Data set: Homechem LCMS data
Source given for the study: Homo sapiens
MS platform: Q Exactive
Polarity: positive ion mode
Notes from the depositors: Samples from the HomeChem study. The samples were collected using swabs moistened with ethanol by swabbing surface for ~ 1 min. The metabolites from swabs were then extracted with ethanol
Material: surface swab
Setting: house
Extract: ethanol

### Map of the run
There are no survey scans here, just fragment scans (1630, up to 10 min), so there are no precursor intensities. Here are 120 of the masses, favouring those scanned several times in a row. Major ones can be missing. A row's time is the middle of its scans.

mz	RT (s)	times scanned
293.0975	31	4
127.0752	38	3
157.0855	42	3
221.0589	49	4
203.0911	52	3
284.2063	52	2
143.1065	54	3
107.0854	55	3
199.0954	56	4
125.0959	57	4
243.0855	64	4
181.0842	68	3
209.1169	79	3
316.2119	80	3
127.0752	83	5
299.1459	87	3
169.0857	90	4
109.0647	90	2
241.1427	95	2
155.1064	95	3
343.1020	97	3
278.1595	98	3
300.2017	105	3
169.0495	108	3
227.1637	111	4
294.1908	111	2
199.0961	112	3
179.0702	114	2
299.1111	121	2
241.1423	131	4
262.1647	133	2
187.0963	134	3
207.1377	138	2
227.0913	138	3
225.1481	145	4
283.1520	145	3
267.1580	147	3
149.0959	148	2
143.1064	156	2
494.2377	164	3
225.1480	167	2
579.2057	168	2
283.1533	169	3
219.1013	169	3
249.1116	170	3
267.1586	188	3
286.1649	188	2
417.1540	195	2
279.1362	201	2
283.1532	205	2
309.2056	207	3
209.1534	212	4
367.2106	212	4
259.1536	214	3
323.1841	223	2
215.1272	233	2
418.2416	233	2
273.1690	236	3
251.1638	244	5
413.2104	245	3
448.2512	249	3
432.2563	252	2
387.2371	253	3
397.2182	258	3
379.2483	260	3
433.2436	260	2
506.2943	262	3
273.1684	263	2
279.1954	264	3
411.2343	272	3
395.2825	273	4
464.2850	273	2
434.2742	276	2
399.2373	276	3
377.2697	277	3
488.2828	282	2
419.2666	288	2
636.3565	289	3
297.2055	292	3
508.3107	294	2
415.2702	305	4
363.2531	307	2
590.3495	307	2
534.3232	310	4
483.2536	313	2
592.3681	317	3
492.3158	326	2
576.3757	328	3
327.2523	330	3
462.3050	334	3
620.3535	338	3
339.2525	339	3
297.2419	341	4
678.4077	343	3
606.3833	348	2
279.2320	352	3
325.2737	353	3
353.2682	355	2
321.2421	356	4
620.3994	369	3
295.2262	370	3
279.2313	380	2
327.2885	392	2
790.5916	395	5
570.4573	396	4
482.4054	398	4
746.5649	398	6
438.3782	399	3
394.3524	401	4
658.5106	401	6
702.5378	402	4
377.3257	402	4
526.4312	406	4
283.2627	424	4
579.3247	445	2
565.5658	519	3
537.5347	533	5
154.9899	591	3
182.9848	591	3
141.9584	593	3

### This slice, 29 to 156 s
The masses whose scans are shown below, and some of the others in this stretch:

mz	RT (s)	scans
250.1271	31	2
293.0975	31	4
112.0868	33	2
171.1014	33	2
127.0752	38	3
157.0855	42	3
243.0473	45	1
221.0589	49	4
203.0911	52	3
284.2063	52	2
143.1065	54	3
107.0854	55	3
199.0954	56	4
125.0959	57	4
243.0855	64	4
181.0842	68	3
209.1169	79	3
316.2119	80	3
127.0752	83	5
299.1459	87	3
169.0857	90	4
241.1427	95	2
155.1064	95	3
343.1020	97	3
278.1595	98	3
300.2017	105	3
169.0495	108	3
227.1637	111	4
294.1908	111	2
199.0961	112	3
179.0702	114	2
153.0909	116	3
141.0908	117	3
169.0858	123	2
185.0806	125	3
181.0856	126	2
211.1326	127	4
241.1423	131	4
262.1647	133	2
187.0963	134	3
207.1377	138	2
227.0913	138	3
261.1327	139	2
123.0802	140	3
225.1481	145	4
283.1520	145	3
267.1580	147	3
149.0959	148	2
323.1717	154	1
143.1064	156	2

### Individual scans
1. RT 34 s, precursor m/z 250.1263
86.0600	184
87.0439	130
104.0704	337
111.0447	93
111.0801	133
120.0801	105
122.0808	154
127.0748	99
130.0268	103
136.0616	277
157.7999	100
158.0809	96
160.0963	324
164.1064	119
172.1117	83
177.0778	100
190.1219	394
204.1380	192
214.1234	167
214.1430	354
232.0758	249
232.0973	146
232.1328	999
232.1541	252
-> Small ions: 172.1117 C12H14N+, 158.0809 C7H12NO3+, 122.0808 C4H12NO3+, 120.0801 C8H10N+, 111.0801 C7H11O+, 86.0600 C4H8NO+.

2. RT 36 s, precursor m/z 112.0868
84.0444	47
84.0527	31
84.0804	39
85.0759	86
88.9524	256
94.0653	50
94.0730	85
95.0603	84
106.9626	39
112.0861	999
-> Ion C5H10N3+, likely [M+H]+ of C5H9N3; structure open.

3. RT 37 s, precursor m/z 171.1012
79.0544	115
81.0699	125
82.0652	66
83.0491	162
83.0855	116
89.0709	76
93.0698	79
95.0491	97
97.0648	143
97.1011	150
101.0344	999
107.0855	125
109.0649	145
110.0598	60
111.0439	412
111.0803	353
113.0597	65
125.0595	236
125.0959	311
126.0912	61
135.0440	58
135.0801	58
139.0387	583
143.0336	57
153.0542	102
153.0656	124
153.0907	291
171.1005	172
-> Ion C9H15O3+, likely [M+H]+ of C9H14O3; structure open.
Ranked candidates for C9H14O3 [M+H]+: 4-hydroxybut-2-enyl 2-methylbut-2-enoate, CC=C(C)C(=O)OCC=CCO 16% | 4-hydroxybut-2-enyl 3-methylbut-2-enoate, CC(C)=CC(=O)OCC=CCO 6% | not listed 78%
Fragment ions: 79.0544 = C6H7+ loss of C3H8O3 | 81.0699 = C6H9+ loss of C3H6O3 | 83.0491 = C5H7O+ loss of C4H8O2 | 83.0855 = C6H11+ loss of C3H4O3 | 93.0698 = C7H9+ loss of C2H6O3 | 95.0491 = C6H7O+ loss of C3H8O2 | 97.0648 = C6H9O+ loss of C3H6O2 | 97.1011 = C7H13+ loss of C2H2O3 | 107.0855 = C8H11+ loss of CH2O2 + H2O | 109.0649 = C7H9O+ loss of C2H6O2 | 111.0439 = C6H7O2+ loss of C3H8O | 111.0803 = C7H11O+ loss of C2H4O2 | 113.0597 = C6H9O2+ loss of C3H6O | 125.0595 = C7H9O2+ loss of C2H6O | 153.0907 = C9H13O2+ loss of H2O | 171.1005 = precursor

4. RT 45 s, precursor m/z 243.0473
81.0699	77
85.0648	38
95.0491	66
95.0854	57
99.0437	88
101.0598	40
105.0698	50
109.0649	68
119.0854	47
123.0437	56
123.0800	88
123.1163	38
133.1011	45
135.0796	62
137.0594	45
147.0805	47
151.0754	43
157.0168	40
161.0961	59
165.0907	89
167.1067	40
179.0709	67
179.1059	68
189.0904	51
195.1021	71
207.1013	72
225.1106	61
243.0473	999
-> Ion formula probably C8H12NaO7+. Another ion of the same compound would help confirm this.

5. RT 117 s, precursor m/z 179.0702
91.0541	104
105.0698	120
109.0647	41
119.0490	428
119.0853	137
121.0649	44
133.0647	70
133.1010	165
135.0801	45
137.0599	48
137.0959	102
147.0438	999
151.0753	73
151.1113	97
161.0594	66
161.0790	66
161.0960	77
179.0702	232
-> Ion formula C10H11O3+; adduct and structure open.
Fragment ions: 91.0541 = C7H7+ loss of C3H4O3 | 105.0698 = C8H9+ loss of C2H2O3 | 109.0647 = C7H9O+ loss of C3H2O2 | 119.0490 = C8H7O+ loss of C2H4O2 | 121.0649 = C8H9O+ loss of C2H2O2 | 133.0647 = C9H9O+ loss of CH2O2 | 137.0599 = C8H9O2+ loss of C2H2O | 147.0438 = C9H7O2+ loss of CH4O | 151.0753 = C9H11O2+ loss of CO | 161.0594 = C10H9O2+ loss of H2O | 179.0702 = precursor

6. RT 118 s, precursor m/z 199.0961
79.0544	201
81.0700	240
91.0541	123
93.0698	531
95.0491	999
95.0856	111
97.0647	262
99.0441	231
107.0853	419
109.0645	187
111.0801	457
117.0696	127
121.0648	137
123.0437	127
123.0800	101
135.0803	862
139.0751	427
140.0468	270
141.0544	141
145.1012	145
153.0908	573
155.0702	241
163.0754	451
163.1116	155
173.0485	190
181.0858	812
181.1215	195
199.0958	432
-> Ion C10H15O4+, likely [M+H]+ of C10H14O4; structure open.
Fragment ions: 79.0544 = C6H7+ | 81.0700 = C6H9+ | 91.0541 = C7H7+ | 93.0698 = C7H9+ | 95.0491 = C6H7O+ | 95.0856 = C7H11+ | 97.0647 = C6H9O+ | 99.0441 = C5H7O2+ | 107.0853 = C8H11+ loss of C2H4O4 | 109.0645 = C7H9O+ loss of C3H6O3 | 111.0801 = C7H11O+ loss of C3H4O3 | 117.0696 = C9H9+ | 121.0648 = C8H9O+ loss of C2H6O3 | 123.0437 = C7H7O2+ loss of C3H8O2 | 139.0751 = C8H11O2+ loss of C2H4O2 | 140.0468 = C7H8O3+• | 141.0544 = C7H9O3+ loss of C3H6O | 153.0908 = C9H13O2+ loss of CH2O2 | 155.0702 = C8H11O3+ loss of C2H4O | 163.0754 = C10H11O2+ loss of 2 H2O | 181.0858 = C10H13O3+ loss of H2O | 199.0958 = precursor

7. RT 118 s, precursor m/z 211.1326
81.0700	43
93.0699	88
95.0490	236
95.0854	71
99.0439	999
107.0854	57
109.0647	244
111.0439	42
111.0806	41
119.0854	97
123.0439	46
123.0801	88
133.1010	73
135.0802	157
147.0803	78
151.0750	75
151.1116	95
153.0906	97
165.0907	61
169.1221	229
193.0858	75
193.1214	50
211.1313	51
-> Ion formula C12H19O3+; adduct and structure open.
Fragment ions: 81.0700 = C6H9+ | 93.0699 = C7H9+ | 95.0490 = C6H7O+ | 95.0854 = C7H11+ | 99.0439 = C5H7O2+ | 107.0854 = C8H11+ | 109.0647 = C7H9O+ | 111.0439 = C6H7O2+ | 111.0806 = C7H11O+ | 119.0854 = C9H11+ loss of C3H8O3 | 123.0439 = C7H7O2+ loss of C5H12O | 133.1010 = C10H13+ loss of C2H6O3 | 147.0803 = C10H11O+ | 151.0750 = C9H11O2+ loss of C3H8O | 151.1116 = C10H15O+ loss of C2H4O2 | 153.0906 = C9H13O2+ loss of C3H6O | 165.0907 = C10H13O2+ loss of C2H6O | 169.1221 = C10H17O2+ loss of C2H2O | 193.1214 = C12H17O2+ loss of H2O | 211.1313 = precursor

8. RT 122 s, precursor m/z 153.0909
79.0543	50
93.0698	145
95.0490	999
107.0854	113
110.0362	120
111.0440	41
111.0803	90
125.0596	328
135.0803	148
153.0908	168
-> Ion formula C9H13O2+; adduct and structure open.
Fragment ions: 79.0543 = C6H7+ loss of C3H6O2 | 93.0698 = C7H9+ loss of C2H4O2 | 95.0490 = C6H7O+ loss of C3H6O | 107.0854 = C8H11+ loss of CH2O2 | 110.0362 = C6H6O2+• | 111.0440 = C6H7O2+ loss of C3H6 | 111.0803 = C7H11O+ loss of C2H2O | 125.0596 = C7H9O2+ loss of C2H4 | 153.0908 = precursor

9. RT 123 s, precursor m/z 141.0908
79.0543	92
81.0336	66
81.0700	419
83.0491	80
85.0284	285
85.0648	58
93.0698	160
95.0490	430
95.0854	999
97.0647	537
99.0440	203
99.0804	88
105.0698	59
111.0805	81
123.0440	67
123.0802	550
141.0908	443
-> Ion formula C8H13O2+; adduct and structure open.
Fragment ions: 79.0543 = C6H7+ loss of C2H6O2 | 81.0336 = C5H5O+ loss of C3H8O | 81.0700 = C6H9+ loss of C2H4O2 | 83.0491 = C5H7O+ loss of C3H6O | 85.0284 = C4H5O2+ loss of C4H8 | 85.0648 = C5H9O+ loss of C3H4O | 93.0698 = C7H9+ loss of CH4O2 | 95.0490 = C6H7O+ loss of C2H6O | 95.0854 = C7H11+ loss of CH2O2 | 97.0647 = C6H9O+ loss of C2H4O | 99.0440 = C5H7O2+ loss of C3H6 | 99.0804 = C6H11O+ loss of C2H2O | 105.0698 = C8H9+ loss of 2 H2O | 111.0805 = C7H11O+ loss of CH2O | 141.0908 = precursor

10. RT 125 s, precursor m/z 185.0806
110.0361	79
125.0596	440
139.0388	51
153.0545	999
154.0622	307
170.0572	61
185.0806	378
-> 3,4,5-Trimethoxyphenol, C9H12O4, [M+H]+, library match (level 2). SMILES O(C)c1c(OC)cc(O)cc1OC.
Fragment ions: 125.0596 = C7H9O2+ loss of C2H4O2 | 139.0388 = C7H7O3+ loss of C2H6O | 153.0545 = C8H9O3+ loss of CH4O | 154.0622 = C8H10O3+• | 185.0806 = precursor

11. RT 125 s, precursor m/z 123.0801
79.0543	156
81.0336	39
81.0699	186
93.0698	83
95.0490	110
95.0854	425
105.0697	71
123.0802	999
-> Ion formula C8H11O+; adduct and structure open.
Fragment ions: 79.0543 = C6H7+ loss of C2H4O | 81.0336 = C5H5O+ loss of C3H6 | 81.0699 = C6H9+ loss of C2H2O | 93.0698 = C7H9+ loss of CH2O | 95.0490 = C6H7O+ loss of C2H4 | 95.0854 = C7H11+ loss of CO | 105.0697 = C8H9+ loss of H2O

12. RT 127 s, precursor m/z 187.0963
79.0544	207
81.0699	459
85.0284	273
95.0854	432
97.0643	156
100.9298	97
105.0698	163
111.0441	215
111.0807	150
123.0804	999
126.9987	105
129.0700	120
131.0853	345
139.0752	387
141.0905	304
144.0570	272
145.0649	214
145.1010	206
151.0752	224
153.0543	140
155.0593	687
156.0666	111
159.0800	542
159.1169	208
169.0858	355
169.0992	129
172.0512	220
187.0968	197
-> Ion formula C9H15O4+; adduct and structure open.
Fragment ions: 79.0544 = C6H7+ | 81.0699 = C6H9+ | 85.0284 = C4H5O2+ | 95.0854 = C7H11+ loss of C2H4O4 | 97.0643 = C6H9O+ loss of C3H6O3 | 105.0698 = C8H9+ | 111.0441 = C6H7O2+ loss of C3H8O2 | 111.0807 = C7H11O+ loss of C2H4O3 | 139.0752 = C8H11O2+ loss of CH4O2 | 141.0905 = C8H13O2+ loss of CH2O2 | 151.0752 = C9H11O2+ loss of 2 H2O | 153.0543 = C8H9O3+ | 169.0858 = C9H13O3+ loss of H2O | 187.0968 = precursor

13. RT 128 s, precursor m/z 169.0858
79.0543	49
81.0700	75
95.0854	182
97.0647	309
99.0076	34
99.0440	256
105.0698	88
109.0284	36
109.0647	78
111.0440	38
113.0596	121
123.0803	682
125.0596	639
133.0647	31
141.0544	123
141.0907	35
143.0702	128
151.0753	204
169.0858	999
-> Ion formula C9H13O3+; adduct and structure open.
Fragment ions: 79.0543 = C6H7+ loss of C3H6O3 | 81.0700 = C6H9+ loss of C3H4O3 | 95.0854 = C7H11+ loss of C2H2O3 | 97.0647 = C6H9O+ loss of C3H4O2 | 99.0076 = C4H3O3+ loss of C5H10 | 99.0440 = C5H7O2+ loss of C4H6O | 105.0698 = C8H9+ loss of CH2O2 + H2O | 109.0284 = C6H5O2+ loss of C3H8O | 109.0647 = C7H9O+ loss of C2H4O2 | 111.0440 = C6H7O2+ loss of C3H6O | 113.0596 = C6H9O2+ loss of C3H4O | 125.0596 = C7H9O2+ loss of C2H4O | 133.0647 = C9H9O+ loss of 2 H2O | 141.0544 = C7H9O3+ loss of C2H4 | 141.0907 = C8H13O2+ loss of CO | 143.0702 = C7H11O3+ loss of C2H2 | 151.0753 = C9H11O2+ loss of H2O | 169.0858 = precursor

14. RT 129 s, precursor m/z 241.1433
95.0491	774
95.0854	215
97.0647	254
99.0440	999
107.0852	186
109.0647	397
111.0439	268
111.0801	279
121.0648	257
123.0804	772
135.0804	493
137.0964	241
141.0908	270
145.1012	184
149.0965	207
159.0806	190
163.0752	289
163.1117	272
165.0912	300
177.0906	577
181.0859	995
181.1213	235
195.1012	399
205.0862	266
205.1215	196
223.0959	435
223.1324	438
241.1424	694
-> Ion formula C13H21O4+; adduct and structure open.
Ranked candidates for C13H20O4 [M+H]+: tridecane-2,5,8,11-tetrone, CCC(=O)CCC(=O)CCC(=O)CCC(C)=O 10% | tridecane-2,5,8,12-tetrone, CC(=O)CCCC(=O)CCC(=O)CCC(C)=O 6% | tridecane-2,5,9,12-tetrone, CC(=O)CCC(=O)CCCC(=O)CCC(C)=O 6% | not listed 78%
Fragment ions: 95.0491 = C6H7O+ | 95.0854 = C7H11+ | 97.0647 = C6H9O+ | 99.0440 = C5H7O2+ | 107.0852 = C8H11+ | 109.0647 = C7H9O+ | 111.0439 = C6H7O2+ | 111.0801 = C7H11O+ | 121.0648 = C8H9O+ | 137.0964 = C9H13O+ | 141.0908 = C8H13O2+ | 145.1012 = C11H13+ | 149.0965 = C10H13O+ loss of C3H8O3 | 159.0806 = C11H11O+ | 163.0752 = C10H11O2+ | 163.1117 = C11H15O+ loss of C2H6O3 | 165.0912 = C10H13O2+ loss of C3H8O2 | 177.0906 = C11H13O2+ | 181.0859 = C10H13O3+ loss of C3H8O | 181.1213 = C11H17O2+ loss of C2H4O2 | 195.1012 = C11H15O3+ loss of C2H6O | 205.1215 = C13H17O2+ loss of 2 H2O | 223.1324 = C13H19O3+ loss of H2O | 241.1424 = precursor

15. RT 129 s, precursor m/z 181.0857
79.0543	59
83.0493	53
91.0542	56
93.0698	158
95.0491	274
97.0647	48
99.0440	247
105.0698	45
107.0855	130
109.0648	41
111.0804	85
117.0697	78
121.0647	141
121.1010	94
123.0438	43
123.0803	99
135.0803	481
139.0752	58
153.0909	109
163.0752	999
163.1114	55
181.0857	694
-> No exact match. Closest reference: 3,4-dihydroxyphenylglycol, OCC(O)c1ccc(O)c(O)c1 ([M+H-H2O]+ 153.0546), shifted by +28.0313 (+C2H4). That gives C10H13O3+. Treat the relationship as a lead only.
Fragment ions: 79.0543 = C6H7+ | 83.0493 = C5H7O+ loss of C5H6O2 | 93.0698 = C7H9+ loss of C3H4O3 | 95.0491 = C6H7O+ loss of C4H6O2 | 97.0647 = C6H9O+ loss of C4H4O2 | 107.0855 = C8H11+ loss of C2H2O3 | 111.0804 = C7H11O+ loss of C3H2O2 | 121.0647 = C8H9O+ loss of C2H4O2 | 123.0438 = C7H7O2+ loss of C3H6O | 139.0752 = C8H11O2+ loss of C2H2O | 153.0909 = C9H13O2+ loss of CO | 163.0752 = C10H11O2+ loss of H2O | 181.0857 = precursor

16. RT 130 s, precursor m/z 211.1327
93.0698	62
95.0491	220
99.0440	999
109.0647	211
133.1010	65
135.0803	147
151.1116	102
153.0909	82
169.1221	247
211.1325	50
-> Ion formula C12H19O3+; adduct and structure open.
Fragment ions: 93.0698 = C7H9+ | 95.0491 = C6H7O+ | 99.0440 = C5H7O2+ | 109.0647 = C7H9O+ | 133.1010 = C10H13+ loss of C2H6O3 | 151.1116 = C10H15O+ loss of C2H4O2 | 153.0909 = C9H13O2+ loss of C3H6O | 169.1221 = C10H17O2+ loss of C2H2O | 211.1325 = precursor

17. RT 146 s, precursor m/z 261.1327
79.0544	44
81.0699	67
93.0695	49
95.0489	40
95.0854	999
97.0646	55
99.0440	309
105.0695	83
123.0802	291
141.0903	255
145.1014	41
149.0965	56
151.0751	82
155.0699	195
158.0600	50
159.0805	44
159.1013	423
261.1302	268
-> Ion formula probably C12H21O6+.
Fragment ions: 79.0544 = C6H7+ | 81.0699 = C6H9+ | 93.0695 = C7H9+ | 95.0489 = C6H7O+ | 95.0854 = C7H11+ | 97.0646 = C6H9O+ | 99.0440 = C5H7O2+ | 105.0695 = C8H9+ | 141.0903 = C8H13O2+ | 145.1014 = C11H13+ | 149.0965 = C10H13O+ | 151.0751 = C9H11O2+ | 155.0699 = C8H11O3+ | 159.0805 = C11H11O+ | 159.1013 = C8H15O3+ | 261.1302 = precursor

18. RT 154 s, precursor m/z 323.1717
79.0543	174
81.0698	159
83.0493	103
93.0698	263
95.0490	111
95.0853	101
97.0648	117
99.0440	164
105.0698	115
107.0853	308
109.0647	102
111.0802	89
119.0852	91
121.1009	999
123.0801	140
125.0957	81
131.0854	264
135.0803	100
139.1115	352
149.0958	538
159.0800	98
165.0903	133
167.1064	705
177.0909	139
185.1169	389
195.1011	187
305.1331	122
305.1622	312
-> Tentative formulas, best first: C15H23N4O4+ 0.09. Mass differences fit H2O to 305.1622. Small ions: 149.0958 C10H13O+, 139.1115 C9H15O+, 131.0854 C10H11+, 119.0852 C9H11+, 111.0802 C7H11O+, 109.0647 C7H9O+, 107.0853 C8H11+, 105.0698 C8H9+, 99.0440 C5H7O2+, 97.0648 C6H9O+, 95.0853 C7H11+, 95.0490 C6H7O+, 93.0698 C7H9+, 83.0493 C5H7O+, 81.0698 C6H9+, 79.0543 C6H7+.

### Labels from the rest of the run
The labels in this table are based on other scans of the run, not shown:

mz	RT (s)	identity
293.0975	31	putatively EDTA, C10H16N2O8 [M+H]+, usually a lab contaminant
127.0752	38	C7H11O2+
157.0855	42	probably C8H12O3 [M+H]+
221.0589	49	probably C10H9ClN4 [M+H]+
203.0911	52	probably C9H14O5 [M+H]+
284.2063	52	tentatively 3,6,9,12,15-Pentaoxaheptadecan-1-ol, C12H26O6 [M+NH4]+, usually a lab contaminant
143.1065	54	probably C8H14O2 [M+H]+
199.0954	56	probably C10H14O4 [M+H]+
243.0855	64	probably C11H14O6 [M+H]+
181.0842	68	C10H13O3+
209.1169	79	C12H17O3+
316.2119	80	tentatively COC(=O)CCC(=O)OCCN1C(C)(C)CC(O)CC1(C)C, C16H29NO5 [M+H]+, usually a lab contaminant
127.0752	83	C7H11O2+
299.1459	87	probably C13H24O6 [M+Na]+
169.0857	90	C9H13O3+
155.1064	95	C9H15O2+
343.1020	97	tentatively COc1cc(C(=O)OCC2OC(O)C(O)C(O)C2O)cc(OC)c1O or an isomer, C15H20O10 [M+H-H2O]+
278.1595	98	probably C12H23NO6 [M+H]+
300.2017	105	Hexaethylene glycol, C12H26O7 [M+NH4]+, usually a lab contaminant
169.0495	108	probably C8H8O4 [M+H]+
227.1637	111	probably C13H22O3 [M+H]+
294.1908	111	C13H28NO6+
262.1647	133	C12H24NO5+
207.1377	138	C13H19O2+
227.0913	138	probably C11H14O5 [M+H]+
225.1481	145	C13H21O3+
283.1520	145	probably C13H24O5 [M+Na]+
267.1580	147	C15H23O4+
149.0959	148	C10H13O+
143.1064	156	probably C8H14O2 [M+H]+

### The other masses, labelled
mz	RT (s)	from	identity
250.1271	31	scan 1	unassigned
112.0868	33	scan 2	probably C5H9N3 [M+H]+
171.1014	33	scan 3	probably C9H14O3 [M+H]+
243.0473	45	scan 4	tentatively C8H12NaO7+
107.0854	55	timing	probably [M+H-2H2O]+ of the molecule that gives 143.1065 (C8H14O2)
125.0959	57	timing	probably [M+H-H2O]+ of the molecule that gives 143.1065 (C8H14O2)
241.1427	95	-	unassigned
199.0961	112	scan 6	probably C10H14O4 [M+H]+
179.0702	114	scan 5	C10H11O3+
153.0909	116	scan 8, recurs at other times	C9H13O2+ (perhaps background, or a peak's tail)
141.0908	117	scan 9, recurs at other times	C8H13O2+ (perhaps background, or a peak's tail)
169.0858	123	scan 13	C9H13O3+
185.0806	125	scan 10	putatively 3,4,5-Trimethoxyphenol, C9H12O4 [M+H]+
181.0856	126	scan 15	C10H13O3+
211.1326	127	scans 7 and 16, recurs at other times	C12H19O3+ (perhaps background, or a peak's tail)
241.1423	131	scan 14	C13H21O4+
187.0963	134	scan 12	C9H15O4+
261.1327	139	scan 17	tentatively C12H21O6+
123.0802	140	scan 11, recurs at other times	C8H11O+ (perhaps background, or a peak's tail)
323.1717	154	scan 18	unassigned

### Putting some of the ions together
- At 54 s, 3 masses probably come from one molecule, C8H14O2: 143.1065 [M+H]+, 125.0959 [M+H-H2O]+ and 107.0854 [M+H-2H2O]+.